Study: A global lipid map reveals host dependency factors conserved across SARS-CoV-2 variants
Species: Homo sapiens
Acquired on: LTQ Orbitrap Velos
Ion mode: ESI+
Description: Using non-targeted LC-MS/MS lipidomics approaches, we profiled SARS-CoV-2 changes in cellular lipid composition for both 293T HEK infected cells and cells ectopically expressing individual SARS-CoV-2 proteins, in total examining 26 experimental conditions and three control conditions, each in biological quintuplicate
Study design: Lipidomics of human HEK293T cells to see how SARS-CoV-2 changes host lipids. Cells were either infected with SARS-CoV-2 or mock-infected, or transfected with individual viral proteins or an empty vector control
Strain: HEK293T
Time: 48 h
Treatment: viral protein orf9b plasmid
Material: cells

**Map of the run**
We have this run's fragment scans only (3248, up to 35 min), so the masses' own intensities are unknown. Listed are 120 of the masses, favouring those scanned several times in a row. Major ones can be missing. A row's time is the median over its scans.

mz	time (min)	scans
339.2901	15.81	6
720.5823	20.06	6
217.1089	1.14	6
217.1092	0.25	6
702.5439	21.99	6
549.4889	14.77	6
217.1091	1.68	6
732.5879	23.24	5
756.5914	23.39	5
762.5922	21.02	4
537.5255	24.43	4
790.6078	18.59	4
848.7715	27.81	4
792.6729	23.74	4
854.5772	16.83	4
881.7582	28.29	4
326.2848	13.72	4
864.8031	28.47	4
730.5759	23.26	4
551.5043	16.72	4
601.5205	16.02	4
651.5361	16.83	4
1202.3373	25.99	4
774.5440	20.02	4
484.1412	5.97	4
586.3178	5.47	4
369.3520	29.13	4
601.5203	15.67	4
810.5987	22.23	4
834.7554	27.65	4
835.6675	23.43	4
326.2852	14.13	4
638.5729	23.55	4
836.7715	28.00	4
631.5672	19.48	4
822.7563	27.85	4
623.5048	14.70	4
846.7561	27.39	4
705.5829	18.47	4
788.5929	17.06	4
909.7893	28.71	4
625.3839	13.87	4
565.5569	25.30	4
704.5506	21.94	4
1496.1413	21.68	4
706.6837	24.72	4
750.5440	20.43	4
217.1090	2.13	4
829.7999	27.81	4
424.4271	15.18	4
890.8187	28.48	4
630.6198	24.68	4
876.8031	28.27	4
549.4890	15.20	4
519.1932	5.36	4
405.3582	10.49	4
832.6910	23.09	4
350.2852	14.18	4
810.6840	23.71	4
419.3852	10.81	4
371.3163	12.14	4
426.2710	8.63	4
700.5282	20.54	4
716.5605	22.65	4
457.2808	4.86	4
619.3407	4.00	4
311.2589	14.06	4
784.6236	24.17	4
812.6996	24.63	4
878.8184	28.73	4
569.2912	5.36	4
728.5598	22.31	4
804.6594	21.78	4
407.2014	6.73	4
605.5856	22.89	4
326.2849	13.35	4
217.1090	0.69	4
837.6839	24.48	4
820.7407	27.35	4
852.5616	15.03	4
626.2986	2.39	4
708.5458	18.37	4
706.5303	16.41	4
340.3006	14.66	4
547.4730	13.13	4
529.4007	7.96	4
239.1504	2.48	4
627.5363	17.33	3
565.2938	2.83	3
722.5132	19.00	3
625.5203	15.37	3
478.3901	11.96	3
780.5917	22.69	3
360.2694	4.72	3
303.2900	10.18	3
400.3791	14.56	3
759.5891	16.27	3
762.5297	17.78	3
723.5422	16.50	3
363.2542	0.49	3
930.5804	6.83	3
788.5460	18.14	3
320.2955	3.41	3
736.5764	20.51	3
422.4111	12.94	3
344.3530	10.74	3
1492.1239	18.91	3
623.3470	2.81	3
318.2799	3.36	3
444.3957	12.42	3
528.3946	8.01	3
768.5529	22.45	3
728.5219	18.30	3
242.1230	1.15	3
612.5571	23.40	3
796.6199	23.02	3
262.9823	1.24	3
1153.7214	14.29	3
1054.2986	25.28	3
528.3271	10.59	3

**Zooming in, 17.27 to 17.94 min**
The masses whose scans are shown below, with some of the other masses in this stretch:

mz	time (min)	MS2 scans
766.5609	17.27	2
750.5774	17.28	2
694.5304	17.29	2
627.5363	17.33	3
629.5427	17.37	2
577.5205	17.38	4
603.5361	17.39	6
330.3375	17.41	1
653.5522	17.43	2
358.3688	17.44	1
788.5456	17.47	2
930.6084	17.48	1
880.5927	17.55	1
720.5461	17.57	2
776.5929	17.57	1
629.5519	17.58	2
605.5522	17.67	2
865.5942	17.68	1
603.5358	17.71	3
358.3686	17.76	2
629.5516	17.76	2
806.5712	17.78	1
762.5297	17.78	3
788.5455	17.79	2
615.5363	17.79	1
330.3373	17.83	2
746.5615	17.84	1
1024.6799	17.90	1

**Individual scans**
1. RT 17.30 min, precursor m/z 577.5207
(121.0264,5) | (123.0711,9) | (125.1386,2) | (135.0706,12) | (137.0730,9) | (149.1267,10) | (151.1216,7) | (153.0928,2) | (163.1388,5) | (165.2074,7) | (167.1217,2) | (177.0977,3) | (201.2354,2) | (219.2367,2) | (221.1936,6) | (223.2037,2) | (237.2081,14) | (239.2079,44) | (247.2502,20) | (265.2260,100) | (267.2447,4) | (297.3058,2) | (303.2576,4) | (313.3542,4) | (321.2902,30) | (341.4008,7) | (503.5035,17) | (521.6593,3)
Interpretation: The ion is C37H69O4+. A better scan would help confirm this. Some main peaks are unassigned, so the spectrum may be mixed.

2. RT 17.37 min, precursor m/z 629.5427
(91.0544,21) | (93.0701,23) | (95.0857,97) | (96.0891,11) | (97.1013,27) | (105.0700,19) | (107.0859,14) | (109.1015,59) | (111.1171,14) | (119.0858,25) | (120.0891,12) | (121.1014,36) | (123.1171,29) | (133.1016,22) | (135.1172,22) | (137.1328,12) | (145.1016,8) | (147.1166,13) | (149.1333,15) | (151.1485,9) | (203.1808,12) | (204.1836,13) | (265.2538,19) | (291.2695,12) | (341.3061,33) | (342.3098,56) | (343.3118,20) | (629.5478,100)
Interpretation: By mass alone: 151.1485 C11H19+, 149.1333 C11H17+, 147.1166 C11H15+, 145.1016 C11H13+, 137.1328 C10H17+, 135.1172 C10H15+, 133.1016 C10H13+, 123.1171 C9H15+, 121.1014 C9H13+, 119.0858 C9H11+, 111.1171 C8H15+, 109.1015 C8H13+, 107.0859 C8H11+, 105.0700 C8H9+, 97.1013 C7H13+, 95.0857 C7H11+, 93.0701 C7H9+, 91.0544 C7H7+. No confident formula. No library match.

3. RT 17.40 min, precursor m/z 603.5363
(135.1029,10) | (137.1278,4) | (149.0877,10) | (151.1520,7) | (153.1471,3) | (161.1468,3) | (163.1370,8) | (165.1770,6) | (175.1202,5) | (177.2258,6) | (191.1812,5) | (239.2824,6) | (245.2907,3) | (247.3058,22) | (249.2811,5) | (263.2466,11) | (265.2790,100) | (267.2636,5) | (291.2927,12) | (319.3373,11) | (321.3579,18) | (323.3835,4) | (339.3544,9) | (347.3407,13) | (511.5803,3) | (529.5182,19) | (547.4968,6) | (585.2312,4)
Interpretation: The ion is C39H71O4+. A better scan would help confirm this. Some main peaks are unassigned, so the spectrum may be mixed.

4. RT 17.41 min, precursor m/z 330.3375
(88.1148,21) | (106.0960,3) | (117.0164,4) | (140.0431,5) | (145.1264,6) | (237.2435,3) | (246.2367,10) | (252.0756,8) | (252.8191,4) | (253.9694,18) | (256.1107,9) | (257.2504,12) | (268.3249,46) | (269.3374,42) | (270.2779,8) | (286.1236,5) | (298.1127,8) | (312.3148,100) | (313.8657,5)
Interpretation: Ion formula probably C20H44NO2+. Some main peaks are unassigned, so the spectrum may be mixed.

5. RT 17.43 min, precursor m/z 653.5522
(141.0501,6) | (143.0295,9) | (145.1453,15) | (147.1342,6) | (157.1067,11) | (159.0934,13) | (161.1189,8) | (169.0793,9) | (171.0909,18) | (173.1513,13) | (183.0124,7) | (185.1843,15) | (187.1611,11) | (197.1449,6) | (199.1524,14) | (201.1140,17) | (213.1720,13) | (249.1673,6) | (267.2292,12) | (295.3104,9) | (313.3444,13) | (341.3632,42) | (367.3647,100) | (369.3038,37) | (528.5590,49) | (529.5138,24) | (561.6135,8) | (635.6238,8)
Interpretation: The ion is C43H73O4+. A better scan would help confirm this. Some main peaks are unassigned, so the spectrum may be mixed.

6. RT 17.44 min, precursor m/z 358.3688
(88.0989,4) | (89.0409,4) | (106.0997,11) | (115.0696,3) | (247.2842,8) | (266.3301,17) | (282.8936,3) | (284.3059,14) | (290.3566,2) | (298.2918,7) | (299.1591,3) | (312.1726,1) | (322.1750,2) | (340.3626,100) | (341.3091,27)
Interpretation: Ion formula probably C22H48NO2+.

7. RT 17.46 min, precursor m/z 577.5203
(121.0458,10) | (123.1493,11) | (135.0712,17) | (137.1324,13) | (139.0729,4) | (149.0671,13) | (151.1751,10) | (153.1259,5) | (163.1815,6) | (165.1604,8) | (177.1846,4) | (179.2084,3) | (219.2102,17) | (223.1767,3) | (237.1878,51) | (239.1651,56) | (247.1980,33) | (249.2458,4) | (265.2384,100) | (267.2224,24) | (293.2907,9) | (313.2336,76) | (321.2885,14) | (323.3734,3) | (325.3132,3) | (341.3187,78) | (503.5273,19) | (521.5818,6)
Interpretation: Ion formula probably C37H69O4+. A better scan would help confirm this. Some main peaks are unassigned, so the spectrum may be mixed.

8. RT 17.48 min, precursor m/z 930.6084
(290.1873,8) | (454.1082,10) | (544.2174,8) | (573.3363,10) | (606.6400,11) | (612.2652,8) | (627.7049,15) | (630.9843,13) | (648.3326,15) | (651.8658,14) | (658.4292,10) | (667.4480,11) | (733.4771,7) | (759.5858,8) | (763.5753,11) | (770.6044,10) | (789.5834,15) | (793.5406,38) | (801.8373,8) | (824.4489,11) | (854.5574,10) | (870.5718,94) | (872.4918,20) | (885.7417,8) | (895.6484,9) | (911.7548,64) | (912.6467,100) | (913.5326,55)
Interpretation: Ion formula probably C49H89NO13P+. Some main peaks are unassigned, so the spectrum may be mixed.

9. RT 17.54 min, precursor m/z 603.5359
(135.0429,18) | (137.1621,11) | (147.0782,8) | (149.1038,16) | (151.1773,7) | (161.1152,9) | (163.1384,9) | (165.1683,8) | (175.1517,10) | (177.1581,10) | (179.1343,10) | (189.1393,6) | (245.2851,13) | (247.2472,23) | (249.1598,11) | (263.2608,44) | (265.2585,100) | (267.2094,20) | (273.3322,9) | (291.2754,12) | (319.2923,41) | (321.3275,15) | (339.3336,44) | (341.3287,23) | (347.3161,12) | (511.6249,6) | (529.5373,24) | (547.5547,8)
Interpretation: Ion formula probably C39H71O4+. Some main peaks are unassigned, so the spectrum may be mixed.

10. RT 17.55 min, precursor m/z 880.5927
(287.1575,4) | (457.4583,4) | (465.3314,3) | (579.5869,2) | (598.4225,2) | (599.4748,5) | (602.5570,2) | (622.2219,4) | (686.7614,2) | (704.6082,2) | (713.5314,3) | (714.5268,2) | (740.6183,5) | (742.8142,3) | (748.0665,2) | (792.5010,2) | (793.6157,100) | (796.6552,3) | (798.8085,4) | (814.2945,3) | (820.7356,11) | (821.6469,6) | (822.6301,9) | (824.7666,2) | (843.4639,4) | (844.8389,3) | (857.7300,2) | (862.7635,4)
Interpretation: Ion formula probably C45H87NO13P+. Some main peaks are unassigned, so the spectrum may be mixed.

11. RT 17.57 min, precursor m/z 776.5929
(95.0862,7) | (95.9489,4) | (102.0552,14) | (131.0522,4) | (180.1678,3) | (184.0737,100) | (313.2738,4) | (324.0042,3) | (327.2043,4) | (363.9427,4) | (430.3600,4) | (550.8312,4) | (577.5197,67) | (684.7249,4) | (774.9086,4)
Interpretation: By mass alone: 102.0552 C4H8NO2+, 95.0862 C7H11+. No confident formula. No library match.

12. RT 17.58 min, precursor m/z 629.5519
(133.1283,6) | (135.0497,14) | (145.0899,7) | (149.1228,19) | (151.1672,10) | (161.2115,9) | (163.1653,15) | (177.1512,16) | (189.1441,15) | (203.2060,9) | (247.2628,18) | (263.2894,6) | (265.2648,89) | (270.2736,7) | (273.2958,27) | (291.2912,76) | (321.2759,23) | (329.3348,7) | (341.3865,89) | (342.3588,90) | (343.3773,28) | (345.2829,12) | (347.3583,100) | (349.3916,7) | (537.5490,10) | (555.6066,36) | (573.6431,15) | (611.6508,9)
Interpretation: The ion is C41H73O4+. A better scan would help confirm this. Some main peaks are unassigned, so the spectrum may be mixed.

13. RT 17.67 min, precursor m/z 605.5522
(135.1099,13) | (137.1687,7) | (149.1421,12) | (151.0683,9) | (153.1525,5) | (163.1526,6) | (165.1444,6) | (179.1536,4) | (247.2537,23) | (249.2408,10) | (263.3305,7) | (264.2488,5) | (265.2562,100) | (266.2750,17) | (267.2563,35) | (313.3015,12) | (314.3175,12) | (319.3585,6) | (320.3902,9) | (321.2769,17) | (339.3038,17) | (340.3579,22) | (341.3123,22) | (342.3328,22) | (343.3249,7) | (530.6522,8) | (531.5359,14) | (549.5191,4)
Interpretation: The ion is C39H73O4+. A better scan would help confirm this. Some main peaks are unassigned, so the spectrum may be mixed.

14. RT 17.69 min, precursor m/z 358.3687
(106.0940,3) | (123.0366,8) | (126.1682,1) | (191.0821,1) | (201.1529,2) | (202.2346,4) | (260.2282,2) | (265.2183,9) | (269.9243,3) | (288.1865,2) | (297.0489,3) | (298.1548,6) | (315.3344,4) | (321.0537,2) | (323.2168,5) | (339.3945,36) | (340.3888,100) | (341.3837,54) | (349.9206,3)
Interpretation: Ion formula probably C22H48NO2+. Some main peaks are unassigned, so the spectrum may be mixed.

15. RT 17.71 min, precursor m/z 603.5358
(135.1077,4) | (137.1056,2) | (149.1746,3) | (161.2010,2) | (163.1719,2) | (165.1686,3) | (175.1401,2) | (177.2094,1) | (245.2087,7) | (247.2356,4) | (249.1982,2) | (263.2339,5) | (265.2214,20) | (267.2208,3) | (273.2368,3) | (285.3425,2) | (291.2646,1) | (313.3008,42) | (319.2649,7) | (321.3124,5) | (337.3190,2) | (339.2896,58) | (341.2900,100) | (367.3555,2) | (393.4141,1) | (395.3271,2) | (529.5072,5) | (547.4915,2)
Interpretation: Ion formula probably C39H71O4+. Some main peaks are unassigned, so the spectrum may be mixed.

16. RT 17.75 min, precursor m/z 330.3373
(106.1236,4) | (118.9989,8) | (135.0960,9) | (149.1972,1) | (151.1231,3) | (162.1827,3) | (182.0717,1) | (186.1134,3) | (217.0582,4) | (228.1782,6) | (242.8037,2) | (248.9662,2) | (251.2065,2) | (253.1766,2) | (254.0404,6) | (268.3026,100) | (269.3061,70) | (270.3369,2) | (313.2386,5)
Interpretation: The ion is C20H44NO2+. Some main peaks are unassigned, so the spectrum may be mixed.

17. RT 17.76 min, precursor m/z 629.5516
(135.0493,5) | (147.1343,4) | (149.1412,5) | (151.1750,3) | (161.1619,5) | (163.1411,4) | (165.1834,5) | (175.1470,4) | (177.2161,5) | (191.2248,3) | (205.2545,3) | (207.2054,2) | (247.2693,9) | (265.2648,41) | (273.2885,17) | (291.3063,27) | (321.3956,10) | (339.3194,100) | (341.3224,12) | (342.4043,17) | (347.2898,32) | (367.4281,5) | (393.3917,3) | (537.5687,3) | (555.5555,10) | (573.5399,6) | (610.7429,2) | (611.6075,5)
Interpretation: The ion is C41H73O4+. A better scan would help confirm this. Some main peaks are unassigned, so the spectrum may be mixed.

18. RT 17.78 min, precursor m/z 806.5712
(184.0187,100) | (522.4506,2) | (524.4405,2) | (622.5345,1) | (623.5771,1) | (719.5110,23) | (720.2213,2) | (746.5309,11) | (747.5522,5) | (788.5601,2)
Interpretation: Ion formula probably C46H81NO8P+. A better scan would help confirm this. Some main peaks are unassigned, so the spectrum may be mixed.

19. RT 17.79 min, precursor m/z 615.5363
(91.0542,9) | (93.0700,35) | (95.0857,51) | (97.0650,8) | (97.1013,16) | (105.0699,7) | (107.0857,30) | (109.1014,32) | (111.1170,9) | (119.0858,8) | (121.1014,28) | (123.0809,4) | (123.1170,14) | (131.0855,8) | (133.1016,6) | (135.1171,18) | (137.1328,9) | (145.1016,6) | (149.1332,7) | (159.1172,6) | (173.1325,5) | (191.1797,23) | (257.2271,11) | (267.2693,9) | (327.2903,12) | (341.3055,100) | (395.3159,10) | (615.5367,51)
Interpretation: Ion formula probably C40H71O4+. Likely class: Glycerolipids.
Peak assignments: m/z 91.0542 C7H7+; m/z 93.0700 C7H9+; m/z 95.0857 C7H11+; m/z 97.0650 C6H9O+; m/z 97.1013 C7H13+; m/z 105.0699 C8H9+; m/z 107.0857 C8H11+; m/z 109.1014 C8H13+; m/z 111.1170 C8H15+; m/z 119.0858 C9H11+; m/z 121.1014 C9H13+; m/z 123.0809 C8H11O+; m/z 123.1170 C9H15+; m/z 131.0855 C10H11+; m/z 133.1016 C10H13+; m/z 135.1171 C10H15+; m/z 137.1328 C10H17+; m/z 145.1016 C11H13+; m/z 149.1332 C11H17+; m/z 159.1172 C12H15+; m/z 173.1325 C13H17+; m/z 191.1797 C14H23+; m/z 257.2271 C19H29+; m/z 267.2693 C18H35O+; m/z 327.2903 C20H39O3+; m/z 341.3055 C21H41O3+; m/z 395.3159 C24H43O4+; m/z 615.5367 C40H71O4+ (precursor)

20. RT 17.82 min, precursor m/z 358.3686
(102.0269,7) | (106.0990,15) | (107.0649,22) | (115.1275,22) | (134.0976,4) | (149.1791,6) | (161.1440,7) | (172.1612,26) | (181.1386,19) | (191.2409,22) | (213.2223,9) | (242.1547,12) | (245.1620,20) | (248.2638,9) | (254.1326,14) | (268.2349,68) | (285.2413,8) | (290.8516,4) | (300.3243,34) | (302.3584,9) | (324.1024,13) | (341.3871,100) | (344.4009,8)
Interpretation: Ion formula probably C22H48NO2+. Some main peaks are unassigned, so the spectrum may be mixed.

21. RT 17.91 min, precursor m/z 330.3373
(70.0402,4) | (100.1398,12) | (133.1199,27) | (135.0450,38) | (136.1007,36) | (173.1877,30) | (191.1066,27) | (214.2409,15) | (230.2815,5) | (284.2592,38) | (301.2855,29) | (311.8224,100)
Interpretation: Ion formula probably C20H44NO2+. Some main peaks are unassigned, so the spectrum may be mixed.

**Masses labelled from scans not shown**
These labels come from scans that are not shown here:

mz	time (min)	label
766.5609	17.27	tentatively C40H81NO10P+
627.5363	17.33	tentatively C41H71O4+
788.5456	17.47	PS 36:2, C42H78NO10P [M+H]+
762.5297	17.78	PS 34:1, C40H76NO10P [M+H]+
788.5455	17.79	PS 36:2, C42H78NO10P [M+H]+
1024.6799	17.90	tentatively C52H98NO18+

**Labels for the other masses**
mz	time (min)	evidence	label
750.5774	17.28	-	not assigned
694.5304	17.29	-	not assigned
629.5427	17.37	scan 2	not assigned
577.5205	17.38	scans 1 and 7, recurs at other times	probably C37H69O4+ (the spectrum may be mixed) (perhaps background, or a peak's tail)
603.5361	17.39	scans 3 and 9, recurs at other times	probably C39H71O4+ (the spectrum may be mixed) (perhaps background, or a peak's tail)
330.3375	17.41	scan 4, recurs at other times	tentatively C20H44NO2+ (the spectrum may be mixed) (perhaps background, or a peak's tail)
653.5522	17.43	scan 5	probably C43H73O4+ (the spectrum may be mixed)
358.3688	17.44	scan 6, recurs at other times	tentatively C22H48NO2+ (perhaps background, or a peak's tail)
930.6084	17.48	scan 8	tentatively C49H89NO13P+ (the spectrum may be mixed)
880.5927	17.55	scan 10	tentatively C45H87NO13P+ (the spectrum may be mixed)
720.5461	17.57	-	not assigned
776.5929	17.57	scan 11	not assigned
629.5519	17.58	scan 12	probably C41H73O4+ (the spectrum may be mixed)
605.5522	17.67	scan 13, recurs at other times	probably C39H73O4+ (the spectrum may be mixed) (perhaps background, or a peak's tail)
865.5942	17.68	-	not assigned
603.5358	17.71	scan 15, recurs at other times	tentatively C39H71O4+ (the spectrum may be mixed) (perhaps background, or a peak's tail)
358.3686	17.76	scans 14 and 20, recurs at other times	tentatively C22H48NO2+ (the spectrum may be mixed) (perhaps background, or a peak's tail)
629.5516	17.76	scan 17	probably C41H73O4+ (the spectrum may be mixed)
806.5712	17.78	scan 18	tentatively C46H81NO8P+ (the spectrum may be mixed)
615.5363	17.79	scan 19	tentatively C40H71O4+
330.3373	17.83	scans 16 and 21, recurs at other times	probably C20H44NO2+ (the spectrum may be mixed) (perhaps background, or a peak's tail)
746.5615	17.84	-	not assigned